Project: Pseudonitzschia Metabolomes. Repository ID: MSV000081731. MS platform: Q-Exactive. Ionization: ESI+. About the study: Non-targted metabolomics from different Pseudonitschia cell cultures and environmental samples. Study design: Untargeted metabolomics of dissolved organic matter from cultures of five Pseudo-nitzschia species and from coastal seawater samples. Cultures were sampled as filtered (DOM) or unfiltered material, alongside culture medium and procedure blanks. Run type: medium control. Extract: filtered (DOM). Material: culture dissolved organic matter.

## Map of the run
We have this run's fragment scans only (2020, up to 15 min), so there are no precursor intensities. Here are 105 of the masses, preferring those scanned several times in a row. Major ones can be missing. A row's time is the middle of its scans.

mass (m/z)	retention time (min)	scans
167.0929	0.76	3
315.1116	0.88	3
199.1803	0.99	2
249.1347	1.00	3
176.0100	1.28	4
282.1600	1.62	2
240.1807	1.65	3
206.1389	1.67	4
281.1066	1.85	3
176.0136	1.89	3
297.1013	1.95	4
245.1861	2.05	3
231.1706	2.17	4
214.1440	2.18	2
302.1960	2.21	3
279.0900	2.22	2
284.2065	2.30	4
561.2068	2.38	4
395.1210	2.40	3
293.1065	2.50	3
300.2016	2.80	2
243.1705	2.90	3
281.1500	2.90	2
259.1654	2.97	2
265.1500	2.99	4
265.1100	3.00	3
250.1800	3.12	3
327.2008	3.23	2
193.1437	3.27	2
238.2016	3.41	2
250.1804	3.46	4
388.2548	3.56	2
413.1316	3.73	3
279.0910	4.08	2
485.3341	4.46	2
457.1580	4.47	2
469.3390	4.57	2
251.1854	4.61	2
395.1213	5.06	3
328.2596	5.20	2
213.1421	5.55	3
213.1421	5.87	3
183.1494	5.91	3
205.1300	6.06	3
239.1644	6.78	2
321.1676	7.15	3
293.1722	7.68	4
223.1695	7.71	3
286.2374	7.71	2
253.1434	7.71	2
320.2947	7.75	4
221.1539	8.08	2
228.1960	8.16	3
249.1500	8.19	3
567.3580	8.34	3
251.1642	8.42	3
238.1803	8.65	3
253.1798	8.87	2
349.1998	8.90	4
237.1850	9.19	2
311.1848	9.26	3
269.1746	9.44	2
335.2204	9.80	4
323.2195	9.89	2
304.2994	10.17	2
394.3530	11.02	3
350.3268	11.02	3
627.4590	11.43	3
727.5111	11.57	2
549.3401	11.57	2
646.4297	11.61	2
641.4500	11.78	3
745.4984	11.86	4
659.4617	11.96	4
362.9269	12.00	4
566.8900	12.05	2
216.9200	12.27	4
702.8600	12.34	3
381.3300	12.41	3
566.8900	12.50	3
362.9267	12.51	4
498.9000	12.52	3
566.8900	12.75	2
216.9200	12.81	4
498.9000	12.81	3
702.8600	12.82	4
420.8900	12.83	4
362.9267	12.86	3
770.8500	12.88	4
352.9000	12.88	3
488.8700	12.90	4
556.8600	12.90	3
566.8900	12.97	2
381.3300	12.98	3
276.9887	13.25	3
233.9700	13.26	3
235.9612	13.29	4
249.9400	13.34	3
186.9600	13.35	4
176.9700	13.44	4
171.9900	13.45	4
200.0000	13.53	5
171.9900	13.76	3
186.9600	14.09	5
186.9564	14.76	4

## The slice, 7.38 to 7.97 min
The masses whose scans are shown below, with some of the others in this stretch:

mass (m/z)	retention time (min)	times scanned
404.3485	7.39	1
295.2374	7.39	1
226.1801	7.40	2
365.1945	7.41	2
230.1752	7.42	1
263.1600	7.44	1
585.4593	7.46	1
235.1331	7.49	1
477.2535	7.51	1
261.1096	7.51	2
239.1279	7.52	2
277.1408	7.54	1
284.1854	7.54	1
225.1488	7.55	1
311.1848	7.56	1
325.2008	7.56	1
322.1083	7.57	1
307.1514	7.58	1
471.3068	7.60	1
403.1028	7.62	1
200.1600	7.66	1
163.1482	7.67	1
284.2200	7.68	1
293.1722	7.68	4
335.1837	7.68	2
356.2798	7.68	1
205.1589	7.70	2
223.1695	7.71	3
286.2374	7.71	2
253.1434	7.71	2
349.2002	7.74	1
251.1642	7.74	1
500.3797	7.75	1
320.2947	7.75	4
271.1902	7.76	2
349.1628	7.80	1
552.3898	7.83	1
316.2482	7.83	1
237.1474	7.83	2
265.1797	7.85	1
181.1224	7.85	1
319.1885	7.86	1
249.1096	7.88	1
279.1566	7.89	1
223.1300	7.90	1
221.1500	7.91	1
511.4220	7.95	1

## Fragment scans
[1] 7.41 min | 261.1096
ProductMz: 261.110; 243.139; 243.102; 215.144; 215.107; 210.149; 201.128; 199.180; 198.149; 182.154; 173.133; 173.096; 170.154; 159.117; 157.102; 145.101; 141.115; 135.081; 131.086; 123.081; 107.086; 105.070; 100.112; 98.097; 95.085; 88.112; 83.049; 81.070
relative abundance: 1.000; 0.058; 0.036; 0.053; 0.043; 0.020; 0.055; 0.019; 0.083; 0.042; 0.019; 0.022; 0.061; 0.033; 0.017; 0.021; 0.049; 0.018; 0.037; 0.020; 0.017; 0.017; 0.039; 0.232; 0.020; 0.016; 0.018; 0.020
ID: Best ion formula, uncertain: C13H18NaO4+. A better scan would help confirm this.

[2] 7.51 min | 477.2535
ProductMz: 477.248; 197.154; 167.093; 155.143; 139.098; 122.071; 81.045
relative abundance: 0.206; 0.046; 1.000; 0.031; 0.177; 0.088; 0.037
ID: Fragments with one fitting formula: 167.093 C7H11N4O+, 139.098 C6H11N4+, 122.071 C6H8N3+. Tentative formulas, best first: C24H37N4O4S+, score 0.40.

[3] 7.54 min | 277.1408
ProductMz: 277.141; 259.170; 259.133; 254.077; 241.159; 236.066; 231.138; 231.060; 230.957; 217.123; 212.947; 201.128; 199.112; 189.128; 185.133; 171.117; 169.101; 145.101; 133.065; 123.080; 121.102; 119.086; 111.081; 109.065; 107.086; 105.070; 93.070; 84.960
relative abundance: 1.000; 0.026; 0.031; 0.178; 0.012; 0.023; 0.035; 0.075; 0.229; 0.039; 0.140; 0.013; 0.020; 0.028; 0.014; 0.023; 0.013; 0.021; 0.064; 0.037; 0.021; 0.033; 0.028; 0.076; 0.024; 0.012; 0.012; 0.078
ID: Best ion formula, uncertain: C14H22NaO4+. This ion alone may not settle the call.

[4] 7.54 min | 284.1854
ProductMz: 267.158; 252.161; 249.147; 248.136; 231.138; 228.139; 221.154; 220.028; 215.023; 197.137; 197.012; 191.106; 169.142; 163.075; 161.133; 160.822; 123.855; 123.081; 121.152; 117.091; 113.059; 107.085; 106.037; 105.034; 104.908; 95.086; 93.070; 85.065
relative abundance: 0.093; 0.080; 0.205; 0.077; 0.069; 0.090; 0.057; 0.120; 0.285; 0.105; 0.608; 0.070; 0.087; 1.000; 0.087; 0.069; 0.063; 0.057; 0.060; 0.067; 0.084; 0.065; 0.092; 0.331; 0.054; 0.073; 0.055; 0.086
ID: C15H26NO4+; most likely C15H22O4 as [M+NH4]+. No structure assigned.

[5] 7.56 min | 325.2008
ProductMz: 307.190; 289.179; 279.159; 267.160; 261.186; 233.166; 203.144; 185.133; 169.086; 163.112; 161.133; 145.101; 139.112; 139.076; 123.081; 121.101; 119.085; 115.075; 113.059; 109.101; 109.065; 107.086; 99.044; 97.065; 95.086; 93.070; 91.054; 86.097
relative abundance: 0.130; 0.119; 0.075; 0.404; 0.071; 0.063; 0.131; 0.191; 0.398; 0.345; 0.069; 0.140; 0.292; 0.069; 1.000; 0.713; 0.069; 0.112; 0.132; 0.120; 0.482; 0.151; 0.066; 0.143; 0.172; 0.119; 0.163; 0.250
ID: Losses from the precursor: H2O to 307.190, 2 H2O to 289.179. Fragments with one fitting formula: 163.112 C11H15O+, 161.133 C12H17+, 145.101 C11H13+, 139.112 C9H15O+, 139.076 C8H11O2+, 123.081 C8H11O+, 121.101 C9H13+, 119.085 C9H11+, 115.075 C6H11O2+, 113.059 C6H9O2+, 109.101 C8H13+, 109.065 C7H9O+, 107.086 C8H11+, 99.044 C5H7O2+, 97.065 C6H9O+, 95.086 C7H11+, 93.070 C7H9+, 91.054 C7H7+, 86.097 C5H12N+.

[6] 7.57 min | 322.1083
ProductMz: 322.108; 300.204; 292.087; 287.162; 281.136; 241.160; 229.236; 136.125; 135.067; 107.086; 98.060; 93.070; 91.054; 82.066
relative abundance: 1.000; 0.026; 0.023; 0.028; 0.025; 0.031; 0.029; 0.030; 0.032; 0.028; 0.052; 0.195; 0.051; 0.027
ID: Tentative formulas, best first: C19H16NO4+, score 0.54. If C19H16NO4+: assigned product ions: 98.060 C5H8NO+, 93.070 C7H9+, 91.054 C7H7+, 82.066 C5H8N+.

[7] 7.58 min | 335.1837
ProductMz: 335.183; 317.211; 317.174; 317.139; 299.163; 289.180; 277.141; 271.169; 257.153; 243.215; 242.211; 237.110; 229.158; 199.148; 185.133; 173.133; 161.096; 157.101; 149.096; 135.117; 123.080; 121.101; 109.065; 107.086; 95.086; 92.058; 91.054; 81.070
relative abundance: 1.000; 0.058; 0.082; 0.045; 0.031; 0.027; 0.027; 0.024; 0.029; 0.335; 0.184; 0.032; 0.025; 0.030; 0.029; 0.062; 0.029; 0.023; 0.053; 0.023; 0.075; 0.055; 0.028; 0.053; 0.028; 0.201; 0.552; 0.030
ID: Best ion formula, uncertain: C17H28NaO5+. A better scan would help confirm this.

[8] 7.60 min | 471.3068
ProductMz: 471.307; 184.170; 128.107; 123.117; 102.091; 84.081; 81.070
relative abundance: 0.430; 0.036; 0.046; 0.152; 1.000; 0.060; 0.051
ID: Best ion formula, uncertain: C24H43N2O7+.
Peak assignments: 81.070 C6H9+; 84.081 C5H10N+; 102.091 C5H12NO+; 123.117 C9H15+; 128.107 C7H14NO+; 471.307 C24H43N2O7+ precursor

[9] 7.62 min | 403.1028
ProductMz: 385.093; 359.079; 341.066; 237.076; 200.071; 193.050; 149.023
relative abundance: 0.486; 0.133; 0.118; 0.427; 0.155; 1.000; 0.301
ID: Tentatively O=C(O)c1ccc(C(=O)OCCOC(=O)c2ccc(C(=O)OCCO)cc2)cc1 (C20H18O9, [M+H]+). Class: Benzene and substituted derivatives.
Ranked candidates for C20H18O9 [M+H]+: 54% O=C(O)c1ccc(C(=O)OCCOC(=O)c2ccc(C(=O)OCCO)cc2)cc1; 3% O=C(O)c1ccc(C(=O)OCCOCCOC(=O)c2ccc(C(=O)O)cc2)cc1; 43% something else
Peak assignments: 149.023 C8H5O3+; 193.050 C10H9O4+; 237.076 C12H13O5+; 341.066 C18H13O7+ loss of C2H6O2; 385.093 C20H17O8+ loss of H2O

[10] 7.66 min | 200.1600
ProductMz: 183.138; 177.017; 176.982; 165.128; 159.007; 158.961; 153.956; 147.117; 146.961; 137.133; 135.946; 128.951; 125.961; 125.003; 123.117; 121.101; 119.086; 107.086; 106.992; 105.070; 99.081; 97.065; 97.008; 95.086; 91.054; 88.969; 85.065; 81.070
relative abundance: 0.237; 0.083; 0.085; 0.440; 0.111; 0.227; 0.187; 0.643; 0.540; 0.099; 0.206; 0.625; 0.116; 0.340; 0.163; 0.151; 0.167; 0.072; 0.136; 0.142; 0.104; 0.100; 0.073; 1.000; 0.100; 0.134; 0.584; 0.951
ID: Unknown.

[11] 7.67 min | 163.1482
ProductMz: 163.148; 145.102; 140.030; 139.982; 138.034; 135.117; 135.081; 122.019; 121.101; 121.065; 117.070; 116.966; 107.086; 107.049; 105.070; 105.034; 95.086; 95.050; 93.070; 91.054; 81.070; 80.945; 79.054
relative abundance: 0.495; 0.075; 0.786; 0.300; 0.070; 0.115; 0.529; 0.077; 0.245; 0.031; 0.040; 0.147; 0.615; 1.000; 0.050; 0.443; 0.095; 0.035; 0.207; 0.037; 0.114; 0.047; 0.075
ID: The ion is C12H19+. A better scan would help confirm this. Much of the strong signal is not assigned to this ion.

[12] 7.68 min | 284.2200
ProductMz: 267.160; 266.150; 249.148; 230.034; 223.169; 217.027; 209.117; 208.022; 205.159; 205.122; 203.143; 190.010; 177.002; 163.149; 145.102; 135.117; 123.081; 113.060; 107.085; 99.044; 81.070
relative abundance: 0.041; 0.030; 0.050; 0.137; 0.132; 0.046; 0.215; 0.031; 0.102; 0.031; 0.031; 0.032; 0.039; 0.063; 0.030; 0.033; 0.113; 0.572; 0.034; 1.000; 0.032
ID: Unknown.

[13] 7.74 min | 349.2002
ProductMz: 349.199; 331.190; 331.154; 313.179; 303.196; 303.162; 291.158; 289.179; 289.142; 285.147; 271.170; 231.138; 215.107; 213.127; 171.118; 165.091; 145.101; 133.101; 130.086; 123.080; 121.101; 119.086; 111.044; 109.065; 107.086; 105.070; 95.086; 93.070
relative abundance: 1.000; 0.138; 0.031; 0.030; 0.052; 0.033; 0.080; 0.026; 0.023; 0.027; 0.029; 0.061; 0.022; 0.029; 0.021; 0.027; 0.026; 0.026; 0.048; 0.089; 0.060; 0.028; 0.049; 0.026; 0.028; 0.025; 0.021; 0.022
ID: Best ion formula, uncertain: C20H29O5+.
Peak assignments: 93.070 C7H9+; 95.086 C7H11+; 105.070 C8H9+; 107.086 C8H11+; 109.065 C7H9O+; 111.044 C6H7O2+; 119.086 C9H11+; 121.101 C9H13+; 123.080 C8H11O+; 133.101 C10H13+; 145.101 C11H13+; 165.091 C10H13O2+; 171.118 C13H15+; 213.127 C15H17O+; 215.107 C14H15O2+; 231.138 C15H19O2+; 271.170 C18H23O2+ loss of C2H6O3; 303.196 C19H27O3+ loss of CH2O2; 349.199 C20H29O5+ precursor

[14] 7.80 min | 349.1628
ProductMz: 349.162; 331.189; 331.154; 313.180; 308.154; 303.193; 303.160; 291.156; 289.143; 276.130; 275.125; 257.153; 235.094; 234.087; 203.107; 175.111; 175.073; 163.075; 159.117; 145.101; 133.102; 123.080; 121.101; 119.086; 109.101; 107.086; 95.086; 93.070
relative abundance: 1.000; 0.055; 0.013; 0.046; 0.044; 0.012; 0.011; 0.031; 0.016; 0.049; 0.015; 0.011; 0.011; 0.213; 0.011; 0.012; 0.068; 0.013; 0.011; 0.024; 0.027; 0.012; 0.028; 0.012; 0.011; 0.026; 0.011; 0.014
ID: Best ion formula, uncertain: C17H26NaO6+. A better scan would help confirm this.
Peak assignments: 93.070 C7H9+; 95.086 C7H11+; 107.086 C8H11+; 109.101 C8H13+; 119.086 C9H11+; 121.101 C9H13+; 123.080 C8H11O+; 133.102 C10H13+; 145.101 C11H13+; 159.117 C12H15+; 163.075 C10H11O2+; 175.073 C9H12NaO2+; 175.111 C12H15O+; 203.107 C13H15O2+; 234.087 C11H15NaO4+•; 235.094 C11H16NaO4+; 257.153 C17H21O2+; 275.125 C14H20NaO4+ loss of C3H6O2; 289.143 C17H21O4+; 291.156 C15H24NaO4+ loss of C2H2O2; 349.162 C17H26NaO6+ precursor

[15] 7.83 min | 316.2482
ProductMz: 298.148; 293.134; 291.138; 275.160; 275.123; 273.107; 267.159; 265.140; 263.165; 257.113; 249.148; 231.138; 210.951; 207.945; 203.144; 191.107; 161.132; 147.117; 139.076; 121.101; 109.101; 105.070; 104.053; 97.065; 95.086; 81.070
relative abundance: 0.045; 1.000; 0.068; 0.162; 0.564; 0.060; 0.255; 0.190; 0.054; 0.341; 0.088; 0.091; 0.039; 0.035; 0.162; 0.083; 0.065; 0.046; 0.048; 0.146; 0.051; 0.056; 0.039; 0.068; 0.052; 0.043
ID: Fragments with one fitting formula: 109.101 C8H13+, 105.070 C8H9+, 97.065 C6H9O+, 95.086 C7H11+.

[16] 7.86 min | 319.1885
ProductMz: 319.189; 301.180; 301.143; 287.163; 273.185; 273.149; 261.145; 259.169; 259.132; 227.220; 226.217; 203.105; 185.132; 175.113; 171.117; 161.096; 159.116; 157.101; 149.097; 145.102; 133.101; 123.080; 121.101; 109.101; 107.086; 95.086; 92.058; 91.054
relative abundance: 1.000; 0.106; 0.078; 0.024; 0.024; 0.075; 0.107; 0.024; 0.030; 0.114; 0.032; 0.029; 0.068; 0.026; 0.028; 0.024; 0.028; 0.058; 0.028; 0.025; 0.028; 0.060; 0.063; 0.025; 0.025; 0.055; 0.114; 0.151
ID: Losses from the precursor: CH4O to 287.163. Fragments with one fitting formula: 171.117 C13H15+, 149.097 C10H13O+, 133.101 C10H13+, 123.080 C8H11O+, 121.101 C9H13+, 109.101 C8H13+, 107.086 C8H11+, 95.086 C7H11+, 91.054 C7H7+.

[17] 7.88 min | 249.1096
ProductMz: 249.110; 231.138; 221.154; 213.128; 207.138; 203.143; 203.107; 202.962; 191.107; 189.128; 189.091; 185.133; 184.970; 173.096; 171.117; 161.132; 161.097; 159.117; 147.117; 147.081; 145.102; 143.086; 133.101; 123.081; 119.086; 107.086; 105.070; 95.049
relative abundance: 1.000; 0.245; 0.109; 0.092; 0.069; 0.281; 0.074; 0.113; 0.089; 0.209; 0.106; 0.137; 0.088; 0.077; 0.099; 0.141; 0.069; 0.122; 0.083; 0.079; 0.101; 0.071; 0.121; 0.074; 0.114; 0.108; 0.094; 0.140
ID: C12H18NaO4+; most likely C12H18O4 as [M+Na]+. No structure assigned. A better scan would help confirm this.
Peak assignments: 95.049 C6H7O+; 105.070 C8H9+; 107.086 C8H11+; 119.086 C9H11+; 123.081 C8H11O+; 133.101 C10H13+; 143.086 C11H11+; 145.102 C11H13+; 147.081 C10H11O+; 147.117 C11H15+; 161.097 C11H13O+; 173.096 C12H13O+; 189.091 C12H13O2+; 191.107 C12H15O2+; 249.110 C12H18NaO4+ precursor

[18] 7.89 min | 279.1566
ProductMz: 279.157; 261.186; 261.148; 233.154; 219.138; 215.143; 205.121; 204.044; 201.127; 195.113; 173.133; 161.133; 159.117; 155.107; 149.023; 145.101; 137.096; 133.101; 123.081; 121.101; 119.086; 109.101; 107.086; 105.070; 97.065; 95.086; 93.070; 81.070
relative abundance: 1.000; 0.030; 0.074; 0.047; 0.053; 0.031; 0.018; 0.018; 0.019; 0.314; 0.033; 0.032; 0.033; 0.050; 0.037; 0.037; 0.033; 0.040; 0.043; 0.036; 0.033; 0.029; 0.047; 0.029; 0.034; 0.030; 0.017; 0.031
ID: Fragments with one fitting formula: 155.107 C9H15O2+, 137.096 C9H13O+, 123.081 C8H11O+, 121.101 C9H13+, 109.101 C8H13+, 107.086 C8H11+, 97.065 C6H9O+, 95.086 C7H11+, 93.070 C7H9+, 81.070 C6H9+.

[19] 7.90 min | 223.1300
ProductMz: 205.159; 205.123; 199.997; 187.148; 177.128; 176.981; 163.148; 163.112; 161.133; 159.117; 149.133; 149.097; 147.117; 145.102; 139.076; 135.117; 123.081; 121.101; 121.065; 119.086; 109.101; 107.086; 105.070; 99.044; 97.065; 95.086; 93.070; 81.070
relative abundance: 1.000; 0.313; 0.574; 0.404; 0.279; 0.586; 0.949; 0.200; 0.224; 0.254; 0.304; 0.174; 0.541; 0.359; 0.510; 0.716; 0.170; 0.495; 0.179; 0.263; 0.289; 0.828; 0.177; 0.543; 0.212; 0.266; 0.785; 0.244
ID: Best ion formula, uncertain: C11H20NaO3+.
Peak assignments: 81.070 C6H9+; 93.070 C7H9+; 95.086 C7H11+; 97.065 C6H9O+; 99.044 C5H7O2+; 105.070 C8H9+; 107.086 C8H11+; 109.101 C8H13+; 119.086 C9H11+; 121.065 C8H9O+; 121.101 C9H13+; 123.081 C8H11O+; 135.117 C10H15+; 139.076 C8H11O2+; 145.102 C11H13+; 147.117 C11H15+; 149.097 C10H13O+; 149.133 C11H17+; 163.112 C11H15O+

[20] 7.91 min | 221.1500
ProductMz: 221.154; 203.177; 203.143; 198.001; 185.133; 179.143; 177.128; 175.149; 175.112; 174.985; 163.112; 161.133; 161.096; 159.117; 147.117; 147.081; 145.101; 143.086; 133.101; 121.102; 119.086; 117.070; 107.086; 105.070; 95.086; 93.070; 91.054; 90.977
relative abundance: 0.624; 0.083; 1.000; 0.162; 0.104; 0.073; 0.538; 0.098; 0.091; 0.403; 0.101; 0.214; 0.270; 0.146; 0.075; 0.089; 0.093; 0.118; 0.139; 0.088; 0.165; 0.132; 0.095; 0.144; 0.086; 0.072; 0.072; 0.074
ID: Fragments with one fitting formula: 95.086 C7H11+.

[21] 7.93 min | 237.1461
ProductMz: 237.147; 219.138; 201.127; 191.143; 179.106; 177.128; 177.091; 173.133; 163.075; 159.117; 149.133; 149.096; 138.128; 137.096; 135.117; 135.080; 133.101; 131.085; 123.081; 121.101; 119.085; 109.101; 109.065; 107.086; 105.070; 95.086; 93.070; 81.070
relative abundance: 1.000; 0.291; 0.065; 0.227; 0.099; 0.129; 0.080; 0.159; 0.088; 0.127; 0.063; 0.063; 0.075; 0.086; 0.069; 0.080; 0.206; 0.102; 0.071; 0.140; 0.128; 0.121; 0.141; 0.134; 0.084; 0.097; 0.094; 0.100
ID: C12H22NaO3+; most likely C12H22O3 as [M+Na]+. No structure assigned. This ion alone may not settle the call.
Peak assignments: 81.070 C6H9+; 93.070 C7H9+; 95.086 C7H11+; 105.070 C8H9+; 107.086 C8H11+; 109.065 C7H9O+; 109.101 C8H13+; 119.085 C9H11+; 121.101 C9H13+; 123.081 C8H11O+; 131.085 C10H11+; 133.101 C10H13+; 135.080 C9H11O+; 135.117 C10H15+; 137.096 C9H13O+; 149.096 C10H13O+; 149.133 C11H17+; 159.117 C12H15+; 177.128 C12H17O+; 237.147 C12H22NaO3+ precursor

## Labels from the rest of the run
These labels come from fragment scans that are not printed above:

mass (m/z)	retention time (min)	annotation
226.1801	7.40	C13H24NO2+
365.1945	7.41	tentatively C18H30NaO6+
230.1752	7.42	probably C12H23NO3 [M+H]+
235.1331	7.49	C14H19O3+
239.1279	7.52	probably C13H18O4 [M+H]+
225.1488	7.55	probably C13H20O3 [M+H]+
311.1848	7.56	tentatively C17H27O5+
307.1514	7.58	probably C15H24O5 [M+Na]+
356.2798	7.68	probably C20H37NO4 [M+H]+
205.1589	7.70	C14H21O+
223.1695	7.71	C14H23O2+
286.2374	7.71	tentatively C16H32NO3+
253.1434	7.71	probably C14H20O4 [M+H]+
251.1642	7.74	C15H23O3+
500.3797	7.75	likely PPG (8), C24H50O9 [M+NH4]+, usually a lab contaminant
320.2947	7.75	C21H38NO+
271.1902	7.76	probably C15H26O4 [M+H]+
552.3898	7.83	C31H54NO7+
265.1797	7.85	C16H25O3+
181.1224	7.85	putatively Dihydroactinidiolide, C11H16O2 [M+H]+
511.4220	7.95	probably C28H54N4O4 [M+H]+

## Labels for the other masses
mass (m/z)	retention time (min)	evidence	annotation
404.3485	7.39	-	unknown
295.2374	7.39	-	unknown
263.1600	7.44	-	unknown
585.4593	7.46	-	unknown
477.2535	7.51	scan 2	unknown
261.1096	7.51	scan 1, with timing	probably [M+Na]+ of the molecule that gives 239.1279 (C13H18O4)
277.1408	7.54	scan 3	tentatively C14H22NaO4+
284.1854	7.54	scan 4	probably C15H22O4 [M+NH4]+
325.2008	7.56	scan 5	unknown
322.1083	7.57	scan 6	unknown
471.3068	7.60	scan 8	tentatively C24H43N2O7+
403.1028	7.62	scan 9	tentatively O=C(O)c1ccc(C(=O)OCCOC(=O)c2ccc(C(=O)OCCO)cc2)cc1, C20H18O9 [M+H]+, usually a lab contaminant
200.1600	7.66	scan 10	unknown
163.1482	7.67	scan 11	probably C12H19+ (the spectrum may be mixed)
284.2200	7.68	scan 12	unknown
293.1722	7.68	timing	probably [M+Na]+ of the molecule that gives 271.1902 (C15H26O4)
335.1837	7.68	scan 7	tentatively C17H28NaO5+
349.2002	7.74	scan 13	tentatively C20H29O5+
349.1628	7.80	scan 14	tentatively C17H26NaO6+
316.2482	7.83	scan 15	unknown
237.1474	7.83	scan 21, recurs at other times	probably C12H22O3 [M+Na]+ (perhaps background, or a peak's tail)
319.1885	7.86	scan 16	unknown
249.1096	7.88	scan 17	probably C12H18O4 [M+Na]+
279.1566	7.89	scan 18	unknown
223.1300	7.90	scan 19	tentatively C11H20NaO3+
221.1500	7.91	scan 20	unknown

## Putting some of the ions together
- At 7.52 min, 2 masses probably come from one molecule, C13H18O4: 239.1279 [M+H]+ and 261.1096 [M+Na]+.
- At 7.76 min, 2 masses probably come from one molecule, C15H26O4: 271.1902 [M+H]+ and 293.1722 [M+Na]+.